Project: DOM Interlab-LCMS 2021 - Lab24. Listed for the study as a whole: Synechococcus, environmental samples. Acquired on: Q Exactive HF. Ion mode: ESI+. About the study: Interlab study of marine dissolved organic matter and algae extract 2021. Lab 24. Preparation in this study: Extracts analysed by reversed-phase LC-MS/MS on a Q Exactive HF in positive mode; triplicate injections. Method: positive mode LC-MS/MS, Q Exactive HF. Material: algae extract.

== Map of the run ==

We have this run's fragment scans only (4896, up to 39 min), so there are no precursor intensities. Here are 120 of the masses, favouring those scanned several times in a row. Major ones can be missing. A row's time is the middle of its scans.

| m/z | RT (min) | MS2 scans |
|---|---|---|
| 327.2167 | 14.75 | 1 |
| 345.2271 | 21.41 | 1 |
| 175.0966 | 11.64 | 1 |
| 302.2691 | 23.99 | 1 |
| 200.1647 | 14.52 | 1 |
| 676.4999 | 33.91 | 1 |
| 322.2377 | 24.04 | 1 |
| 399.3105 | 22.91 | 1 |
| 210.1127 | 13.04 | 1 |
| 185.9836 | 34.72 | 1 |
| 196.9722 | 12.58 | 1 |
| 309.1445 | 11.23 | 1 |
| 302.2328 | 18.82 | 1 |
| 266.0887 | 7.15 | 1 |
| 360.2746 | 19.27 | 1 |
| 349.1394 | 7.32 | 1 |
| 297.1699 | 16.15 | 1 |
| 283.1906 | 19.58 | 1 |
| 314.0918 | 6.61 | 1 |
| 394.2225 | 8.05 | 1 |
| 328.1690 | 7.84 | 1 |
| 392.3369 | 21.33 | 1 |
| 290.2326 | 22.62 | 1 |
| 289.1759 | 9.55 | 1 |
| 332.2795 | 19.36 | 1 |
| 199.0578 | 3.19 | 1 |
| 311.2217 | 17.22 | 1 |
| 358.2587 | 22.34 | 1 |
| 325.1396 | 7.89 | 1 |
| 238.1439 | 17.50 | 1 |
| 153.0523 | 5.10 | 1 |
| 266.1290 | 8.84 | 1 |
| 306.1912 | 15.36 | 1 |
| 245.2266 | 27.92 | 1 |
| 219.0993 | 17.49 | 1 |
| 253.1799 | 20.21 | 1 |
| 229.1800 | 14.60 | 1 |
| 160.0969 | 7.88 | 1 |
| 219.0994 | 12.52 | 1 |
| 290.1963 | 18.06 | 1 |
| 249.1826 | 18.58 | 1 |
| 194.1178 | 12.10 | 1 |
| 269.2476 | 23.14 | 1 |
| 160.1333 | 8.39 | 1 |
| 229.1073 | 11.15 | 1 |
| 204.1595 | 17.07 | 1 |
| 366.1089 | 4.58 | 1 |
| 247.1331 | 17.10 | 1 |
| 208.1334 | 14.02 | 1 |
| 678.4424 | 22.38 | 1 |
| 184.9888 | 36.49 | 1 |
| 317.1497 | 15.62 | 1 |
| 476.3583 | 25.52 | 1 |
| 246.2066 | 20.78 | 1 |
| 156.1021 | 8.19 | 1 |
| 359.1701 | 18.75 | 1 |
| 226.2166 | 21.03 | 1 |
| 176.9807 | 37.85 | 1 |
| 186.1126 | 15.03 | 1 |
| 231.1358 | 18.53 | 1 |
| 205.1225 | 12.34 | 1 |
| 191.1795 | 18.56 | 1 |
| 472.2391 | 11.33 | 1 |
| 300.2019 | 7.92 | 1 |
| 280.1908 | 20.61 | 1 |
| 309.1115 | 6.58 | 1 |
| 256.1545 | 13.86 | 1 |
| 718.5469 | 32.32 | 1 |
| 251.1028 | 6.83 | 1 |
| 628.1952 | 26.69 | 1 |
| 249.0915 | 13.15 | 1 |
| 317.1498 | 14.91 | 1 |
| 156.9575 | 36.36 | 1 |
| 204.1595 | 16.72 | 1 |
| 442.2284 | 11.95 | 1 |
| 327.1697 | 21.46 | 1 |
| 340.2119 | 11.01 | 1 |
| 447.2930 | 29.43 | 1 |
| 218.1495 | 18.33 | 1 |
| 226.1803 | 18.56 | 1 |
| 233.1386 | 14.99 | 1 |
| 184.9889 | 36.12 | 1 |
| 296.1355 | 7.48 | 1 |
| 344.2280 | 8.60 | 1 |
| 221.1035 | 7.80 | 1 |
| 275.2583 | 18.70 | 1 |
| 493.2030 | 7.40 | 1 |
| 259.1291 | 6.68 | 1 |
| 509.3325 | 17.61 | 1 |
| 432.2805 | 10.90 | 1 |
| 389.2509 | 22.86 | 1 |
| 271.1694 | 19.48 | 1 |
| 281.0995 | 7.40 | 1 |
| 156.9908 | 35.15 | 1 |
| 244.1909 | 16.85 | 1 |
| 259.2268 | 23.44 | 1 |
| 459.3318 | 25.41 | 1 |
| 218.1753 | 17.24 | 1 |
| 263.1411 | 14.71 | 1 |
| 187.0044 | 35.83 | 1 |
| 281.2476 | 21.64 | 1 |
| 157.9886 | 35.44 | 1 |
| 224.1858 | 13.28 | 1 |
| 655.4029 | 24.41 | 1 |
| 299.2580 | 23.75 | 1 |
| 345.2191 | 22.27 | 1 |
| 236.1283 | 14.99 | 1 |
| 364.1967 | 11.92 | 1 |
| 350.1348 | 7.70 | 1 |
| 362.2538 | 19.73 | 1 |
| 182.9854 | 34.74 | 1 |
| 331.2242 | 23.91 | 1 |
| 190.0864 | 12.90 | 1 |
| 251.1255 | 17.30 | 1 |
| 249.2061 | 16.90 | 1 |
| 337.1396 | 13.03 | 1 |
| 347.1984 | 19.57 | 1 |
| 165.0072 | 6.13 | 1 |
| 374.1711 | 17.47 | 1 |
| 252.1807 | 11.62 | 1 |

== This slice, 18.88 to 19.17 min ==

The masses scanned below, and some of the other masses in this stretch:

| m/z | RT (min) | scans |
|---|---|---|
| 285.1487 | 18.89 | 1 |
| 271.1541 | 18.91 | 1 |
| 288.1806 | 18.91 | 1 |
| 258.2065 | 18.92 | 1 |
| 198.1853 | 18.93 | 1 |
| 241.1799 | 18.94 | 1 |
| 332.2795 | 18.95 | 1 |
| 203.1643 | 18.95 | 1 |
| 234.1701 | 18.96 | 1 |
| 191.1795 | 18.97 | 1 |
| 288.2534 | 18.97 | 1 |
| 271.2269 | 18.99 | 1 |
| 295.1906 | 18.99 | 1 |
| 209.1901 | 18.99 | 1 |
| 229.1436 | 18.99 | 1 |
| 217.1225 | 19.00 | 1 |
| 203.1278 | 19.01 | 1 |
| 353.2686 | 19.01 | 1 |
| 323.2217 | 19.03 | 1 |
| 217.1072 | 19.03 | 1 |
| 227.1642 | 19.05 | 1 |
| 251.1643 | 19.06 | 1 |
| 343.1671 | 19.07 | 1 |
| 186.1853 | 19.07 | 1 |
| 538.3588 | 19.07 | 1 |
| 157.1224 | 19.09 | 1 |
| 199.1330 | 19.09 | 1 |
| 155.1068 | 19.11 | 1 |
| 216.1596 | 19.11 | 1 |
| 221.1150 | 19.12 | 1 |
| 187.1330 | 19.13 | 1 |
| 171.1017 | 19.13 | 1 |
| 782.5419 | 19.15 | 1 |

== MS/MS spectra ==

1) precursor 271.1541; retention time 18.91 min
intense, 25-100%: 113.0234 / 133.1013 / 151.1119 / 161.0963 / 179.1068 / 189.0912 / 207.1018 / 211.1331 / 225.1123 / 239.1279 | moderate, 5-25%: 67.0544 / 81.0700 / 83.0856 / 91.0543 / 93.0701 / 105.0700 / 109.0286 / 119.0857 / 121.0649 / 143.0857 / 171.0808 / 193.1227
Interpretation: Composition C14H23O5+; not identified further. Confidence 1.00.
Fragment ions: 239.1279 = C13H19O4+ (loss of CH4O); 225.1123 = C12H17O4+ (loss of C2H6O); 211.1331 = C12H19O3+ (loss of C2H4O2); 207.1018 = C12H15O3+; 193.1227 = C12H17O2+ (loss of C2H6O3); 189.0912 = C12H13O2+; 179.1068 = C11H15O2+ (loss of C3H8O3); 171.0808 = C12H11O+; 161.0963 = C11H13O+; 151.1119 = C10H15O+; 143.0857 = C11H11+; 133.1013 = C10H13+; 121.0649 = C8H9O+; 119.0857 = C9H11+; 113.0234 = C5H5O3+; 109.0286 = C6H5O2+; 105.0700 = C8H9+; 93.0701 = C7H9+; 91.0543 = C7H7+; 83.0856 = C6H11+; 81.0700 = C6H9+; 67.0544 = C5H7+

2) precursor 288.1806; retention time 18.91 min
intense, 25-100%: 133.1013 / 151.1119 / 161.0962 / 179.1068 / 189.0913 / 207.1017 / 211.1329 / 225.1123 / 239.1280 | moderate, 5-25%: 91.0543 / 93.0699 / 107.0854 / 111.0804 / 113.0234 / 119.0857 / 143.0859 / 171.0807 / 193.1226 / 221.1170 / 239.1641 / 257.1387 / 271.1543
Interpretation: Composition C14H26NO5+; not identified further. Confidence 1.00.
Fragment ions: 271.1543 = C14H23O5+ (loss of NH3); 257.1387 = C13H21O5+ (loss of CH5N); 239.1280 = C13H19O4+; 225.1123 = C12H17O4+; 221.1170 = C13H17O3+; 211.1329 = C12H19O3+ (loss of C2H7NO2); 207.1017 = C12H15O3+; 193.1226 = C12H17O2+; 189.0913 = C12H13O2+; 179.1068 = C11H15O2+; 171.0807 = C12H11O+; 161.0962 = C11H13O+; 151.1119 = C10H15O+; 143.0859 = C11H11+; 133.1013 = C10H13+; 119.0857 = C9H11+; 113.0234 = C5H5O3+; 111.0804 = C7H11O+; 107.0854 = C8H11+; 93.0699 = C7H9+; 91.0543 = C7H7+

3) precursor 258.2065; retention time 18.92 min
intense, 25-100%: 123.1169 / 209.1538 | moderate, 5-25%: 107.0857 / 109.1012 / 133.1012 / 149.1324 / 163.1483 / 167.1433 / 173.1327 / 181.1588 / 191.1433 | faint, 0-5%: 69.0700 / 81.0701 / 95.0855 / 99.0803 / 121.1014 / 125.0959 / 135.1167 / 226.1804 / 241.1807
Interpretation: Composition C14H28NO3+; not identified further. Confidence 1.00.
Fragment ions: 226.1804 = C13H24NO2+ (loss of CH4O); 209.1538 = C13H21O2+; 191.1433 = C13H19O+; 181.1588 = C12H21O+ (loss of C2H7NO2); 173.1327 = C13H17+; 167.1433 = C11H19O+ (loss of C3H9NO2); 163.1483 = C12H19+; 149.1324 = C11H17+; 135.1167 = C10H15+; 133.1012 = C10H13+; 123.1169 = C9H15+; 109.1012 = C8H13+; 107.0857 = C8H11+

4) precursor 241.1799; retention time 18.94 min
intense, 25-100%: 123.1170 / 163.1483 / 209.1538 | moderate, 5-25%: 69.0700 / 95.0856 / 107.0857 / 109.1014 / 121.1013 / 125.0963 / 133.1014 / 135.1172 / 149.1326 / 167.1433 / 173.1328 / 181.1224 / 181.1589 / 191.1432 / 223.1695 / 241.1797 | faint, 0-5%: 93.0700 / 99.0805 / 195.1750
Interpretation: Likely formula C14H24O3 ([M+H]+, ion C14H25O3+). Confidence 0.86.
Fragment ions: 241.1797 = C14H25O3+ (precursor); 223.1695 = C14H23O2+ (loss of H2O); 209.1538 = C13H21O2+ (loss of CH4O); 191.1432 = C13H19O+; 181.1589 = C12H21O+ (loss of C2H4O2); 181.1224 = C11H17O2+ (loss of C3H8O); 173.1328 = C13H17+; 167.1433 = C11H19O+ (loss of C3H6O2); 163.1483 = C12H19+ (loss of C2H6O3); 149.1326 = C11H17+ (loss of C3H8O3); 135.1172 = C10H15+; 125.0963 = C8H13O+; 123.1170 = C9H15+; 109.1014 = C8H13+; 107.0857 = C8H11+; 99.0805 = C6H11O+; 95.0856 = C7H11+; 93.0700 = C7H9+; 69.0700 = C5H9+

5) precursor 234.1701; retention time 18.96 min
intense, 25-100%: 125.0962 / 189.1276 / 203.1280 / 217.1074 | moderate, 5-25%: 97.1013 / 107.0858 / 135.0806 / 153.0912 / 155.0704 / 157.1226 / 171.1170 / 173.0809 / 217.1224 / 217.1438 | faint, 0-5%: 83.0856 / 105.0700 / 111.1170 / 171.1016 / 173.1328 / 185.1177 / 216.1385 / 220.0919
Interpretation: Likely formula C11H20O4 ([M+NH4]+, ion C11H24NO4+). Confidence 0.94.
Fragment ions: 217.1438 = C11H21O4+ (loss of NH3); 203.1280 = C10H19O4+ (loss of CH5N); 157.1226 = C9H17O2+ (loss of C2H7NO2); 153.0912 = C9H13O2+; 135.0806 = C9H11O+; 125.0962 = C8H13O+; 111.1170 = C8H15+; 107.0858 = C8H11+; 97.1013 = C7H13+
Structure candidates for C11H20O4 [M+NH4]+, most likely first: 0.06 Dimethyl azelate, COC(=O)CCCCCCCC(=O)OC; 0.05 dimethyl 2-hexylpropanedioate, CCCCCCC(C(=O)OC)C(=O)OC; 0.04 dimethyl 2-(4-methylpentyl)propanedioate, COC(=O)C(CCCC(C)C)C(=O)OC; 0.03 10-Methoxy-10-oxodecanoic acid, COC(=O)CCCCCCCCC(=O)O; 0.82 something else

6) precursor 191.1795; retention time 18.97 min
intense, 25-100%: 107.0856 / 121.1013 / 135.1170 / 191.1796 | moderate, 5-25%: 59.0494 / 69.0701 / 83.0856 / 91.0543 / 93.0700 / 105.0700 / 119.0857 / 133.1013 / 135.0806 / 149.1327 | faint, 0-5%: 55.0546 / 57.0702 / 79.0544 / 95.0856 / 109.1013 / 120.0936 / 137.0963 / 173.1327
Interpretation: Composition C14H23+; not identified further. Possibly formed in the source. Confidence 1.00.
Fragment ions: 191.1796 = C14H23+ (precursor); 149.1327 = C11H17+ (loss of C3H6); 135.1170 = C10H15+ (loss of C4H8); 133.1013 = C10H13+ (loss of C4H10); 119.0857 = C9H11+ (loss of C5H12); 109.1013 = C8H13+ (loss of C6H10); 107.0856 = C8H11+ (loss of C6H12); 105.0700 = C8H9+ (loss of C6H14); 95.0856 = C7H11+ (loss of C7H12); 93.0700 = C7H9+ (loss of C7H14); 91.0543 = C7H7+; 83.0856 = C6H11+; 69.0701 = C5H9+; 57.0702 = C4H9+

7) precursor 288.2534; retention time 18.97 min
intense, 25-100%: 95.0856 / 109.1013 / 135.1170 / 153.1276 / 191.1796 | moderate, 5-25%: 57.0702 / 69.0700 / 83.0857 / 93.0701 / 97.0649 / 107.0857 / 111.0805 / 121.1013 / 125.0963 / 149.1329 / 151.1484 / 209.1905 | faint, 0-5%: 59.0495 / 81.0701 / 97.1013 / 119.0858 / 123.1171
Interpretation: Composition C16H34NO3+; not identified further. Confidence 0.95.
Fragment ions: 209.1905 = C14H25O+; 191.1796 = C14H23+; 153.1276 = C10H17O+; 151.1484 = C11H19+; 149.1329 = C11H17+; 135.1170 = C10H15+; 125.0963 = C8H13O+; 123.1171 = C9H15+; 119.0858 = C9H11+; 111.0805 = C7H11O+; 109.1013 = C8H13+; 107.0857 = C8H11+; 97.1013 = C7H13+; 97.0649 = C6H9O+; 95.0856 = C7H11+; 93.0701 = C7H9+; 83.0857 = C6H11+; 81.0701 = C6H9+; 69.0700 = C5H9+; 59.0495 = C3H7O+; 57.0702 = C4H9+

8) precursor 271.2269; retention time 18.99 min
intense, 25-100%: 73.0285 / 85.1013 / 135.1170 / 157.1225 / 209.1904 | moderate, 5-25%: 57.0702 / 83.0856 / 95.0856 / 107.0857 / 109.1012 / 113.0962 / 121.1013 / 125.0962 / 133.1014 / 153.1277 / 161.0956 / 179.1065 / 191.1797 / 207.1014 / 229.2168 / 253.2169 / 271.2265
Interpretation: Tentative composition C16H31O3+. Confidence 0.63.
Fragment ions: 271.2265 = C16H31O3+ (precursor); 253.2169 = C16H29O2+ (loss of H2O); 229.2168 = C14H29O2+ (loss of C2H2O); 209.1904 = C14H25O+ (loss of C2H6O2); 191.1797 = C14H23+; 157.1225 = C9H17O2+; 153.1277 = C10H17O+; 135.1170 = C10H15+; 133.1014 = C10H13+; 125.0962 = C8H13O+; 113.0962 = C7H13O+; 109.1012 = C8H13+; 107.0857 = C8H11+; 95.0856 = C7H11+; 85.1013 = C6H13+; 83.0856 = C6H11+; 73.0285 = C3H5O2+; 57.0702 = C4H9+

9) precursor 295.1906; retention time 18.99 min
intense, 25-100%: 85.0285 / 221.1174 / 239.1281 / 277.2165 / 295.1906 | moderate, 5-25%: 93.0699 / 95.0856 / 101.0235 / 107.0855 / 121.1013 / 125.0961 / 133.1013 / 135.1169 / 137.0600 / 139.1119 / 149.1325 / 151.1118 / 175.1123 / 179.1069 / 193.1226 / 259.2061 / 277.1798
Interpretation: Composition C17H27O4+; not identified further. Confidence 0.99.
Fragment ions: 295.1906 = C17H27O4+ (precursor); 277.1798 = C17H25O3+ (loss of H2O); 239.1281 = C13H19O4+ (loss of C4H8); 221.1174 = C13H17O3+ (loss of C4H10O); 193.1226 = C12H17O2+; 179.1069 = C11H15O2+; 175.1123 = C12H15O+; 151.1118 = C10H15O+; 149.1325 = C11H17+; 139.1119 = C9H15O+; 137.0600 = C8H9O2+; 135.1169 = C10H15+; 133.1013 = C10H13+; 125.0961 = C8H13O+; 107.0855 = C8H11+; 101.0235 = C4H5O3+; 95.0856 = C7H11+; 93.0699 = C7H9+; 85.0285 = C4H5O2+

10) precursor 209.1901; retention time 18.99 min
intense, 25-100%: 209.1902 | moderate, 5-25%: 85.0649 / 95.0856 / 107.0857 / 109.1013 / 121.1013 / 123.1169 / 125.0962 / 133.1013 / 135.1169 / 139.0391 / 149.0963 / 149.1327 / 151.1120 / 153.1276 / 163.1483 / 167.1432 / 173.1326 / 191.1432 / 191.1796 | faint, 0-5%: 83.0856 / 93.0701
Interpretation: Composition C14H25O+; not identified further. Confidence 1.00.
Fragment ions: 209.1902 = C14H25O+ (precursor); 191.1796 = C14H23+ (loss of H2O); 167.1432 = C11H19O+ (loss of C3H6); 163.1483 = C12H19+ (loss of C2H6O); 153.1276 = C10H17O+ (loss of C4H8); 151.1120 = C10H15O+ (loss of C4H10); 149.1327 = C11H17+ (loss of C3H8O); 135.1169 = C10H15+ (loss of C4H10O); 125.0962 = C8H13O+ (loss of C6H12); 123.1169 = C9H15+ (loss of C5H10O); 109.1013 = C8H13+; 107.0857 = C8H11+; 95.0856 = C7H11+; 93.0701 = C7H9+; 85.0649 = C5H9O+; 83.0856 = C6H11+

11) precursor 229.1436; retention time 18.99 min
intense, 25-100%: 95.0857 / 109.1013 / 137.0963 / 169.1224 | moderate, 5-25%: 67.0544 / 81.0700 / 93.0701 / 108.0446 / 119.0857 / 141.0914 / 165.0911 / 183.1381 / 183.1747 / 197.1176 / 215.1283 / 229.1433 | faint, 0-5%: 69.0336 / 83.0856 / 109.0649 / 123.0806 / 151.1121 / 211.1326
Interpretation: Likely formula C12H20O4 ([M+H]+, ion C12H21O4+). Confidence 0.93.
Fragment ions: 229.1433 = C12H21O4+ (precursor); 215.1283 = C11H19O4+ (loss of CH2); 211.1326 = C12H19O3+ (loss of H2O); 197.1176 = C11H17O3+ (loss of CH4O); 183.1381 = C11H19O2+ (loss of CH2O2); 169.1224 = C10H17O2+ (loss of C2H4O2); 165.0911 = C10H13O2+; 151.1121 = C10H15O+ (loss of C2H6O3); 141.0914 = C8H13O2+ (loss of C4H8O2); 137.0963 = C9H13O+ (loss of C3H8O3); 123.0806 = C8H11O+; 119.0857 = C9H11+; 109.1013 = C8H13+; 109.0649 = C7H9O+; 95.0857 = C7H11+; 93.0701 = C7H9+; 83.0856 = C6H11+; 81.0700 = C6H9+; 69.0336 = C4H5O+; 67.0544 = C5H7+

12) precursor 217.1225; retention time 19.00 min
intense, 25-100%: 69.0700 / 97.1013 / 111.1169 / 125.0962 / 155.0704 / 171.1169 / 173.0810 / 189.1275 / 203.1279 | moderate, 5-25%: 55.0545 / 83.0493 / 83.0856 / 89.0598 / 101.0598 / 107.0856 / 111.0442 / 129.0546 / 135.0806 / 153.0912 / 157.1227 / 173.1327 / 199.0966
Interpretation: Composition C14H17O2+; not identified further. Confidence 0.99.
Fragment ions: 189.1275 = C13H17O+ (loss of CO); 173.1327 = C13H17+ (loss of CO2); 171.1169 = C13H15+ (loss of CH2O2); 153.0912 = C9H13O2+ (loss of C5H4); 135.0806 = C9H11O+ (loss of C5H6O); 125.0962 = C8H13O+ (loss of C6H4O); 111.0442 = C6H7O2+; 107.0856 = C8H11+; 101.0598 = C5H9O2+; 97.1013 = C7H13+; 83.0856 = C6H11+; 83.0493 = C5H7O+; 69.0700 = C5H9+; 55.0545 = C4H7+

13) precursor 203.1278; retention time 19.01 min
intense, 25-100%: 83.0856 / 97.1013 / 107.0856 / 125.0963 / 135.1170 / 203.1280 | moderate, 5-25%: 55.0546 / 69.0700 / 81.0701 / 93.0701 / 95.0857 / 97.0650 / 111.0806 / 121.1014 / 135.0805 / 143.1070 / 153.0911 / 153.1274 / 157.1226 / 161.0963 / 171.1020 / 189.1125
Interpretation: Composition C10H19O4+; not identified further. Confidence 1.00.
Fragment ions: 203.1280 = C10H19O4+ (precursor); 189.1125 = C9H17O4+ (loss of CH2); 171.1020 = C9H15O3+ (loss of CH4O); 157.1226 = C9H17O2+ (loss of CH2O2); 153.0911 = C9H13O2+; 143.1070 = C8H15O2+ (loss of C2H4O2); 135.0805 = C9H11O+; 125.0963 = C8H13O+ (loss of C2H6O3); 111.0806 = C7H11O+ (loss of C3H8O3); 107.0856 = C8H11+; 97.1013 = C7H13+; 97.0650 = C6H9O+; 95.0857 = C7H11+; 93.0701 = C7H9+; 83.0856 = C6H11+; 81.0701 = C6H9+; 69.0700 = C5H9+; 55.0546 = C4H7+

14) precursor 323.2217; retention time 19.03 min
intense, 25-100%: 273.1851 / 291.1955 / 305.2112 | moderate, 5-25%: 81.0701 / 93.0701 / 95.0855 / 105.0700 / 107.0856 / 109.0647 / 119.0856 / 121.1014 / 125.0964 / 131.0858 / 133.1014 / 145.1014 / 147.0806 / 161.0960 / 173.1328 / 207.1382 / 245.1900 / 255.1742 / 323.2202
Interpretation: Composition C19H31O4+; not identified further. Confidence 1.00.
Fragment ions: 323.2202 = C19H31O4+ (precursor); 305.2112 = C19H29O3+ (loss of H2O); 291.1955 = C18H27O3+ (loss of CH4O); 273.1851 = C18H25O2+; 255.1742 = C18H23O+; 245.1900 = C17H25O+ (loss of C2H6O3); 207.1382 = C13H19O2+; 173.1328 = C13H17+; 161.0960 = C11H13O+; 147.0806 = C10H11O+; 145.1014 = C11H13+; 133.1014 = C10H13+; 131.0858 = C10H11+; 125.0964 = C8H13O+; 119.0856 = C9H11+; 109.0647 = C7H9O+; 107.0856 = C8H11+; 105.0700 = C8H9+; 95.0855 = C7H11+; 93.0701 = C7H9+; 81.0701 = C6H9+

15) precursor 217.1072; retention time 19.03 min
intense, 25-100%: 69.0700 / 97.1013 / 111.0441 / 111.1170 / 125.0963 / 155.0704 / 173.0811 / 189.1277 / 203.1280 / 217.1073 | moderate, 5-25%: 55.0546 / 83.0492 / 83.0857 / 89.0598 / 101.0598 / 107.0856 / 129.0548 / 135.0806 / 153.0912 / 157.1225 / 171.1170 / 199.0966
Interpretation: Likely formula C10H16O5 ([M+H]+, ion C10H17O5+). Confidence 0.78.
Fragment ions: 217.1073 = C10H17O5+ (precursor); 199.0966 = C10H15O4+ (loss of H2O); 173.0811 = C8H13O4+ (loss of C2H4O); 155.0704 = C8H11O3+ (loss of C2H6O2); 153.0912 = C9H13O2+ (loss of CH2O2 + H2O); 135.0806 = C9H11O+; 129.0548 = C6H9O3+ (loss of C4H8O2); 125.0963 = C8H13O+ (loss of C2H4O4); 111.1170 = C8H15+; 111.0441 = C6H7O2+; 107.0856 = C8H11+; 101.0598 = C5H9O2+; 97.1013 = C7H13+; 89.0598 = C4H9O2+; 83.0857 = C6H11+; 83.0492 = C5H7O+; 69.0700 = C5H9+; 55.0546 = C4H7+
Structure candidates, most likely first: 0.12 Lactone G (AA-DEG), O=C1CCCCC(=O)OCCOCCO1 as [M+H]+; 0.05 bis(2-hydroxyethyl) hexanedioate, O=C(CCCCC(=O)OCCO)OCCO as [M+H-H2O]+; 0.04 6-[2-(2-hydroxyethoxy)ethoxy]-6-oxohexanoic acid, O=C(O)CCCCC(=O)OCCOCCO as [M+H-H2O]+; 0.79 something else

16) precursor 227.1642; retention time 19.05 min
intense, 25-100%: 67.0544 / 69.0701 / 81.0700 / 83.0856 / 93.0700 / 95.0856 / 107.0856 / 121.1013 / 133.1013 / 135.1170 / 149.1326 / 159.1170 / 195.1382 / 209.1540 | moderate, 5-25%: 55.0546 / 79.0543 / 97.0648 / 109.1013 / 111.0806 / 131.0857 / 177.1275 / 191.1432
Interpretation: Likely formula C13H22O3 ([M+H]+, ion C13H23O3+). Confidence 0.75. Class: Fatty Acyls.
Fragment ions: 209.1540 = C13H21O2+ (loss of H2O); 195.1382 = C12H19O2+ (loss of CH4O); 191.1432 = C13H19O+ (loss of 2 H2O); 177.1275 = C12H17O+; 159.1170 = C12H15+; 149.1326 = C11H17+ (loss of C2H6O3); 135.1170 = C10H15+ (loss of C3H8O3); 133.1013 = C10H13+; 131.0857 = C10H11+; 111.0806 = C7H11O+; 109.1013 = C8H13+; 107.0856 = C8H11+; 97.0648 = C6H9O+; 95.0856 = C7H11+; 93.0700 = C7H9+; 83.0856 = C6H11+; 81.0700 = C6H9+; 79.0543 = C6H7+; 69.0701 = C5H9+; 67.0544 = C5H7+; 55.0546 = C4H7+

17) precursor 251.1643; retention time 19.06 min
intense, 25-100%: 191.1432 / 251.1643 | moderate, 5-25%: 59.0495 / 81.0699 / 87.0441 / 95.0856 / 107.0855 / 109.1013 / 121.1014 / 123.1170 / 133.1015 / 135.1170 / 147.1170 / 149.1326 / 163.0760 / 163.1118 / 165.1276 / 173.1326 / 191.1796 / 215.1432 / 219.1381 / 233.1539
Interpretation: Likely formula C15H22O3 ([M+H]+, ion C15H23O3+). Confidence 0.84.
Fragment ions: 251.1643 = C15H23O3+ (precursor); 233.1539 = C15H21O2+ (loss of H2O); 219.1381 = C14H19O2+ (loss of CH4O); 215.1432 = C15H19O+ (loss of 2 H2O); 191.1432 = C13H19O+ (loss of C2H4O2); 173.1326 = C13H17+ (loss of C2H6O3); 165.1276 = C11H17O+ (loss of C4H6O2); 163.1118 = C11H15O+ (loss of C4H8O2); 163.0760 = C10H11O2+ (loss of C5H12O); 149.1326 = C11H17+; 147.1170 = C11H15+; 135.1170 = C10H15+; 133.1015 = C10H13+; 123.1170 = C9H15+; 109.1013 = C8H13+; 107.0855 = C8H11+; 95.0856 = C7H11+; 87.0441 = C4H7O2+; 81.0699 = C6H9+; 59.0495 = C3H7O+

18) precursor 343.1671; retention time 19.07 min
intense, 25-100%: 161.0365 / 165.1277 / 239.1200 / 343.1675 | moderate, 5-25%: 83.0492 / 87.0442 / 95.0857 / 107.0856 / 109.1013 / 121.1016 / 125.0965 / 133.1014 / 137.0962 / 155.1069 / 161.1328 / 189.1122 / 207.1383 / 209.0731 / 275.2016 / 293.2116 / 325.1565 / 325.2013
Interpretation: Precursor loses H2O to 325.1565. Tentative formulas, best first: C17H28O5P+ 0.80; C18H28ClO4+ 0.16. Assuming C17H28O5P+: fragments: 325.1565 C17H26O4P+, 207.1383 C13H19O2+, 165.1277 C11H17O+, 161.1328 C12H17+, 161.0365 C6H10O3P+, 155.1069 C9H15O2+, 137.0962 C9H13O+, 133.1014 C10H13+, 125.0965 C8H13O+, 109.1013 C8H13+, 107.0856 C8H11+, 95.0857 C7H11+, 87.0442 C4H7O2+, 83.0492 C5H7O+.

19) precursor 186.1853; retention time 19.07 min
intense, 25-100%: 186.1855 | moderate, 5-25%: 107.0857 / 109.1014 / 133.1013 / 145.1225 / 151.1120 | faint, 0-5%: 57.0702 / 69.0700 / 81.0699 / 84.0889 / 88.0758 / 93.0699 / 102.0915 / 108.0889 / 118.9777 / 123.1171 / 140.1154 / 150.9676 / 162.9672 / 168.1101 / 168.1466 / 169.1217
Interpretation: Tentative composition C11H24NO+.

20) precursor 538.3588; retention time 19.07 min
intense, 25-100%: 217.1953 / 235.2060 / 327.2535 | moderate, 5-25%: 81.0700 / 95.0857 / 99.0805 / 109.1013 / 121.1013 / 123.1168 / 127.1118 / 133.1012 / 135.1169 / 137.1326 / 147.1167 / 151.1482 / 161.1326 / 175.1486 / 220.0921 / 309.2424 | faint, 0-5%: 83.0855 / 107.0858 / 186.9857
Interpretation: Likely formula C26H48O10 ([M+NH4]+, ion C26H52NO10+). Confidence 0.77.
Fragment ions: 327.2535 = C19H35O4+; 235.2060 = C16H27O+; 217.1953 = C16H25+; 175.1486 = C13H19+; 161.1326 = C12H17+; 151.1482 = C11H19+; 147.1167 = C11H15+; 137.1326 = C10H17+; 135.1169 = C10H15+; 133.1012 = C10H13+; 127.1118 = C8H15O+; 123.1168 = C9H15+; 109.1013 = C8H13+; 107.0858 = C8H11+; 99.0805 = C6H11O+; 95.0857 = C7H11+; 83.0855 = C6H11+; 81.0700 = C6H9+

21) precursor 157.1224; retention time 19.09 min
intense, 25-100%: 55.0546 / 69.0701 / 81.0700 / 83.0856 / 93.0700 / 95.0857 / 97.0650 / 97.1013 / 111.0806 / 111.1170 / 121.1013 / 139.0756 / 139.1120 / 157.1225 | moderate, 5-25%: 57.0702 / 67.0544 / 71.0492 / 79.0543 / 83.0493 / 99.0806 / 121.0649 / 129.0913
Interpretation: Likely formula C9H16O2 ([M+H]+, ion C9H17O2+). Confidence 0.93. Class: Lactones.
Fragment ions: 157.1225 = C9H17O2+ (precursor); 139.1120 = C9H15O+ (loss of H2O); 129.0913 = C7H13O2+ (loss of C2H4); 111.1170 = C8H15+ (loss of CH2O2); 111.0806 = C7H11O+ (loss of C2H6O); 99.0806 = C6H11O+ (loss of C3H6O); 97.1013 = C7H13+ (loss of C2H4O2); 97.0650 = C6H9O+ (loss of C3H8O); 95.0857 = C7H11+ (loss of C2H6O2); 93.0700 = C7H9+; 83.0856 = C6H11+ (loss of C3H6O2); 83.0493 = C5H7O+ (loss of C4H10O); 81.0700 = C6H9+ (loss of C3H8O2); 79.0543 = C6H7+; 71.0492 = C4H7O+ (loss of C5H10O); 69.0701 = C5H9+ (loss of C4H8O2); 67.0544 = C5H7+ (loss of C4H10O2); 57.0702 = C4H9+; 55.0546 = C4H7+
Structure candidates for C9H16O2 [M+H]+, most likely first: 0.10 Delta-nonalactone, CCCCC1CCCC(=O)O1; 0.08 Allyl hexanoate, C=CCOC(=O)CCCCC; 0.06 Hept-trans-2-en-1-yl acetate, CCCCC=CCOC(C)=O; 0.06 8-ethyloxocan-2-one, CCC1CCCCCC(=O)O1; 0.05 -Nonanolactone, CCCCCC1CCC(=O)O1; 0.65 something else

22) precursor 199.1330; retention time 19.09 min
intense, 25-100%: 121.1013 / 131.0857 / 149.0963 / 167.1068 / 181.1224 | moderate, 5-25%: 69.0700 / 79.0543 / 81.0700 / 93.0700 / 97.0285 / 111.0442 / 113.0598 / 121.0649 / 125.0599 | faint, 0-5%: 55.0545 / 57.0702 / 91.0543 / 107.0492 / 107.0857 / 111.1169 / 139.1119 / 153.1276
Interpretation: Composition C11H19O3+; not identified further. Confidence 1.00.
Fragment ions: 181.1224 = C11H17O2+ (loss of H2O); 167.1068 = C10H15O2+ (loss of CH4O); 149.0963 = C10H13O+; 131.0857 = C10H11+; 125.0599 = C7H9O2+ (loss of C4H10O); 121.0649 = C8H9O+; 113.0598 = C6H9O2+ (loss of C5H10O); 111.1169 = C8H15+ (loss of C3H4O3); 111.0442 = C6H7O2+ (loss of C5H12O); 97.0285 = C5H5O2+; 93.0700 = C7H9+; 81.0700 = C6H9+; 79.0543 = C6H7+; 69.0700 = C5H9+

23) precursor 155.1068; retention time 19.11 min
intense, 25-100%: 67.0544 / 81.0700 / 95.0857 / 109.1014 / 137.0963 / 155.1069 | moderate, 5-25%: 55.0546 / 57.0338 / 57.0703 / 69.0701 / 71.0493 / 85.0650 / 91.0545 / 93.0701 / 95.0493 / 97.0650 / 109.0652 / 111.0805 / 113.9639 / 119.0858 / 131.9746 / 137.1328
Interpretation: Composition C9H15O2+; not identified further. Confidence 1.00.
Fragment ions: 155.1069 = C9H15O2+ (precursor); 137.0963 = C9H13O+ (loss of H2O); 119.0858 = C9H11+ (loss of 2 H2O); 111.0805 = C7H11O+ (loss of C2H4O); 109.1014 = C8H13+ (loss of CH2O2); 109.0652 = C7H9O+ (loss of C2H6O); 97.0650 = C6H9O+ (loss of C3H6O); 95.0857 = C7H11+ (loss of C2H4O2); 95.0493 = C6H7O+ (loss of C3H8O); 93.0701 = C7H9+ (loss of C2H6O2); 91.0545 = C7H7+; 85.0650 = C5H9O+ (loss of C4H6O); 81.0700 = C6H9+ (loss of C3H6O2); 71.0493 = C4H7O+ (loss of C5H8O); 69.0701 = C5H9+ (loss of C4H6O2); 67.0544 = C5H7+ (loss of C4H8O2); 57.0703 = C4H9+ (loss of C5H6O2); 57.0338 = C3H5O+ (loss of C6H10O); 55.0546 = C4H7+

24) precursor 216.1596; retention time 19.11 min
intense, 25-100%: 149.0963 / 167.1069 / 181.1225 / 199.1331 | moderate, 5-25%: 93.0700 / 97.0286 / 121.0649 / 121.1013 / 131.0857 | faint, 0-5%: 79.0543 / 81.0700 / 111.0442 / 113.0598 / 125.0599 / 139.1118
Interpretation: Likely formula C11H18O3 ([M+NH4]+, ion C11H22NO3+). Confidence 0.99.
Fragment ions: 199.1331 = C11H19O3+ (loss of NH3); 181.1225 = C11H17O2+ (loss of H2O + NH3); 167.1069 = C10H15O2+; 149.0963 = C10H13O+; 131.0857 = C10H11+; 121.0649 = C8H9O+; 113.0598 = C6H9O2+; 97.0286 = C5H5O2+; 93.0700 = C7H9+

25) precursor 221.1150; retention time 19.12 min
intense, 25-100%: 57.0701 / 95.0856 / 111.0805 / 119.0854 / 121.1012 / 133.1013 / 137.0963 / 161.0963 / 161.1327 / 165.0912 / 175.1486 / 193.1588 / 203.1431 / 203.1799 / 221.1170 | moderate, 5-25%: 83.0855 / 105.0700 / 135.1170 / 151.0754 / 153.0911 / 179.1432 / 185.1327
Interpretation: Tentative composition C11H18NaO3+. Confidence 0.65.
Fragment ions: 221.1170 = C11H18NaO3+ (precursor); 165.0912 = C10H13O2+; 161.0963 = C11H13O+; 153.0911 = C9H13O2+ (loss of C2H5NaO); 151.0754 = C9H11O2+; 137.0963 = C9H13O+ (loss of C2H5NaO2); 135.1170 = C10H15+ (loss of CH3NaO3); 133.1013 = C10H13+; 119.0854 = C9H11+; 111.0805 = C7H11O+; 105.0700 = C8H9+; 95.0856 = C7H11+; 83.0855 = C6H11+; 57.0701 = C4H9+

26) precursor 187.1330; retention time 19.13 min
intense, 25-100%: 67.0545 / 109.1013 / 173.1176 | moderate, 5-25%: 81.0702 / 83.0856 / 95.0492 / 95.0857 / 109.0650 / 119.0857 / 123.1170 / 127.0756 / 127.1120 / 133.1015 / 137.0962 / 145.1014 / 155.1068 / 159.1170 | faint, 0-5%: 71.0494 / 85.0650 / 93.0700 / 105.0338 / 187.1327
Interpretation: Composition C10H19O3+; not identified further. Confidence 1.00.
Fragment ions: 187.1327 = C10H19O3+ (precursor); 173.1176 = C9H17O3+ (loss of CH2); 155.1068 = C9H15O2+ (loss of CH4O); 137.0962 = C9H13O+; 133.1015 = C10H13+ (loss of 3 H2O); 127.1120 = C8H15O+ (loss of C2H4O2); 127.0756 = C7H11O2+ (loss of C3H8O); 123.1170 = C9H15+ (loss of CH2O2 + H2O); 119.0857 = C9H11+; 109.1013 = C8H13+ (loss of C2H6O3); 109.0650 = C7H9O+; 95.0857 = C7H11+ (loss of C3H8O3); 95.0492 = C6H7O+; 85.0650 = C5H9O+; 83.0856 = C6H11+; 81.0702 = C6H9+; 71.0494 = C4H7O+; 67.0545 = C5H7+

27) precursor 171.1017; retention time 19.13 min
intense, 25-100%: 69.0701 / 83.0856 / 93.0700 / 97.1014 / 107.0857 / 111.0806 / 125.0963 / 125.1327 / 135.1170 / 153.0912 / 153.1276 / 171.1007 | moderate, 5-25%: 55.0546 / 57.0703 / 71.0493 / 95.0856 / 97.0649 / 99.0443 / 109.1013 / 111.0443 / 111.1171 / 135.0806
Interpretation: Likely formula C9H14O3 ([M+H]+, ion C9H15O3+). Confidence 0.95.
Fragment ions: 171.1007 = C9H15O3+ (precursor); 153.0912 = C9H13O2+ (loss of H2O); 135.0806 = C9H11O+ (loss of 2 H2O); 125.0963 = C8H13O+ (loss of CH2O2); 111.0806 = C7H11O+ (loss of C2H4O2); 111.0443 = C6H7O2+ (loss of C3H8O); 109.1013 = C8H13+ (loss of CH2O3); 107.0857 = C8H11+ (loss of CH2O2 + H2O); 99.0443 = C5H7O2+ (loss of C4H8O); 97.1014 = C7H13+ (loss of C2H2O3); 97.0649 = C6H9O+ (loss of C3H6O2); 95.0856 = C7H11+ (loss of C2H4O3); 93.0700 = C7H9+ (loss of C2H6O3); 83.0856 = C6H11+ (loss of C3H4O3); 71.0493 = C4H7O+; 69.0701 = C5H9+; 57.0703 = C4H9+; 55.0546 = C4H7+
Structure candidates for C9H14O3 [M+H]+, most likely first: 0.09 4-hydroxybut-2-enyl 2-methylbut-2-enoate, CC=C(C)C(=O)OCC=CCO; 0.04 [(Z)-hex-2-enyl] 2-oxopropanoate, CCCC=CCOC(=O)C(C)=O; 0.87 something else

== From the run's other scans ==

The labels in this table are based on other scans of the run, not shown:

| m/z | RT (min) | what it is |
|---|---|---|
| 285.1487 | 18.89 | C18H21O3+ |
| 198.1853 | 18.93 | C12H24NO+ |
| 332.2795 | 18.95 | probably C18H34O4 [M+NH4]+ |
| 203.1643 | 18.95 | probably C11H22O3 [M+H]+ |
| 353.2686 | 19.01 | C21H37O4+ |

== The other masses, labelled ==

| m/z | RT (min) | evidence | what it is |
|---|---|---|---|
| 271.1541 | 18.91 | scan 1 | C14H23O5+ |
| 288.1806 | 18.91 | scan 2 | C14H26NO5+ |
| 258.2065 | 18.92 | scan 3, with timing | probably [M+NH4]+ of the molecule that gives 241.1799 (C14H24O3) |
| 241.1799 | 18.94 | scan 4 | probably C14H24O3 [M+H]+ |
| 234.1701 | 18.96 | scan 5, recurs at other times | probably C11H20O4 [M+NH4]+ (perhaps background, or a peak's tail) |
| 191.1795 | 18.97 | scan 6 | C14H23+ |
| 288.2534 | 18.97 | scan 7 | C16H34NO3+ |
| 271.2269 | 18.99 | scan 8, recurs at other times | tentatively C16H31O3+ (perhaps background, or a peak's tail) |
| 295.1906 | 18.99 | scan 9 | C17H27O4+ |
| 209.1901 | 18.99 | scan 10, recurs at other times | C14H25O+ (perhaps background, or a peak's tail) |
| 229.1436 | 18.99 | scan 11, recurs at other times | probably C12H20O4 [M+H]+ (perhaps background, or a peak's tail) |
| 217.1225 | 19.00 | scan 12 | C14H17O2+ |
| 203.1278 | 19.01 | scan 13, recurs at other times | C10H19O4+ (perhaps background, or a peak's tail) |
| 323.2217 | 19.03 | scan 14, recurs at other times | C19H31O4+ (perhaps background, or a peak's tail) |
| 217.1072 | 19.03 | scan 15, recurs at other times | probably C10H16O5 [M+H]+ (perhaps background, or a peak's tail) |
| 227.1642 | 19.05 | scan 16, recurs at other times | probably C13H22O3 [M+H]+ (perhaps background, or a peak's tail) |
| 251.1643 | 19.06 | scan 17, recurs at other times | probably C15H22O3 [M+H]+ (perhaps background, or a peak's tail) |
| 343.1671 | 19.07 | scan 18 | not assigned |
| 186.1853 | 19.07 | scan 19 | tentatively C11H24NO+ |
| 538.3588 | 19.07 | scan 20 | probably C26H48O10 [M+NH4]+ |
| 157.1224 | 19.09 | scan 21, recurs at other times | probably C9H16O2 [M+H]+ (perhaps background, or a peak's tail) |
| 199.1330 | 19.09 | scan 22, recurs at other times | C11H19O3+ (perhaps background, or a peak's tail) |
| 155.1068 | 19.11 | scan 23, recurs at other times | C9H15O2+ (perhaps background, or a peak's tail) |
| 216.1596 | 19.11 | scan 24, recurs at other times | probably C11H18O3 [M+NH4]+ (perhaps background, or a peak's tail) |
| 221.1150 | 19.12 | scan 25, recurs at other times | tentatively C11H18NaO3+ (perhaps background, or a peak's tail) |
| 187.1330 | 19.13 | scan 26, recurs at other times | C10H19O3+ (perhaps background, or a peak's tail) |
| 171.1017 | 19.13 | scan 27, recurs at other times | probably C9H14O3 [M+H]+ (perhaps background, or a peak's tail) |
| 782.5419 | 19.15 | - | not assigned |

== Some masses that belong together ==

- At 18.94 min, 2 masses probably come from one molecule, C14H24O3: 241.1799 [M+H]+ and 258.2065 [M+NH4]+.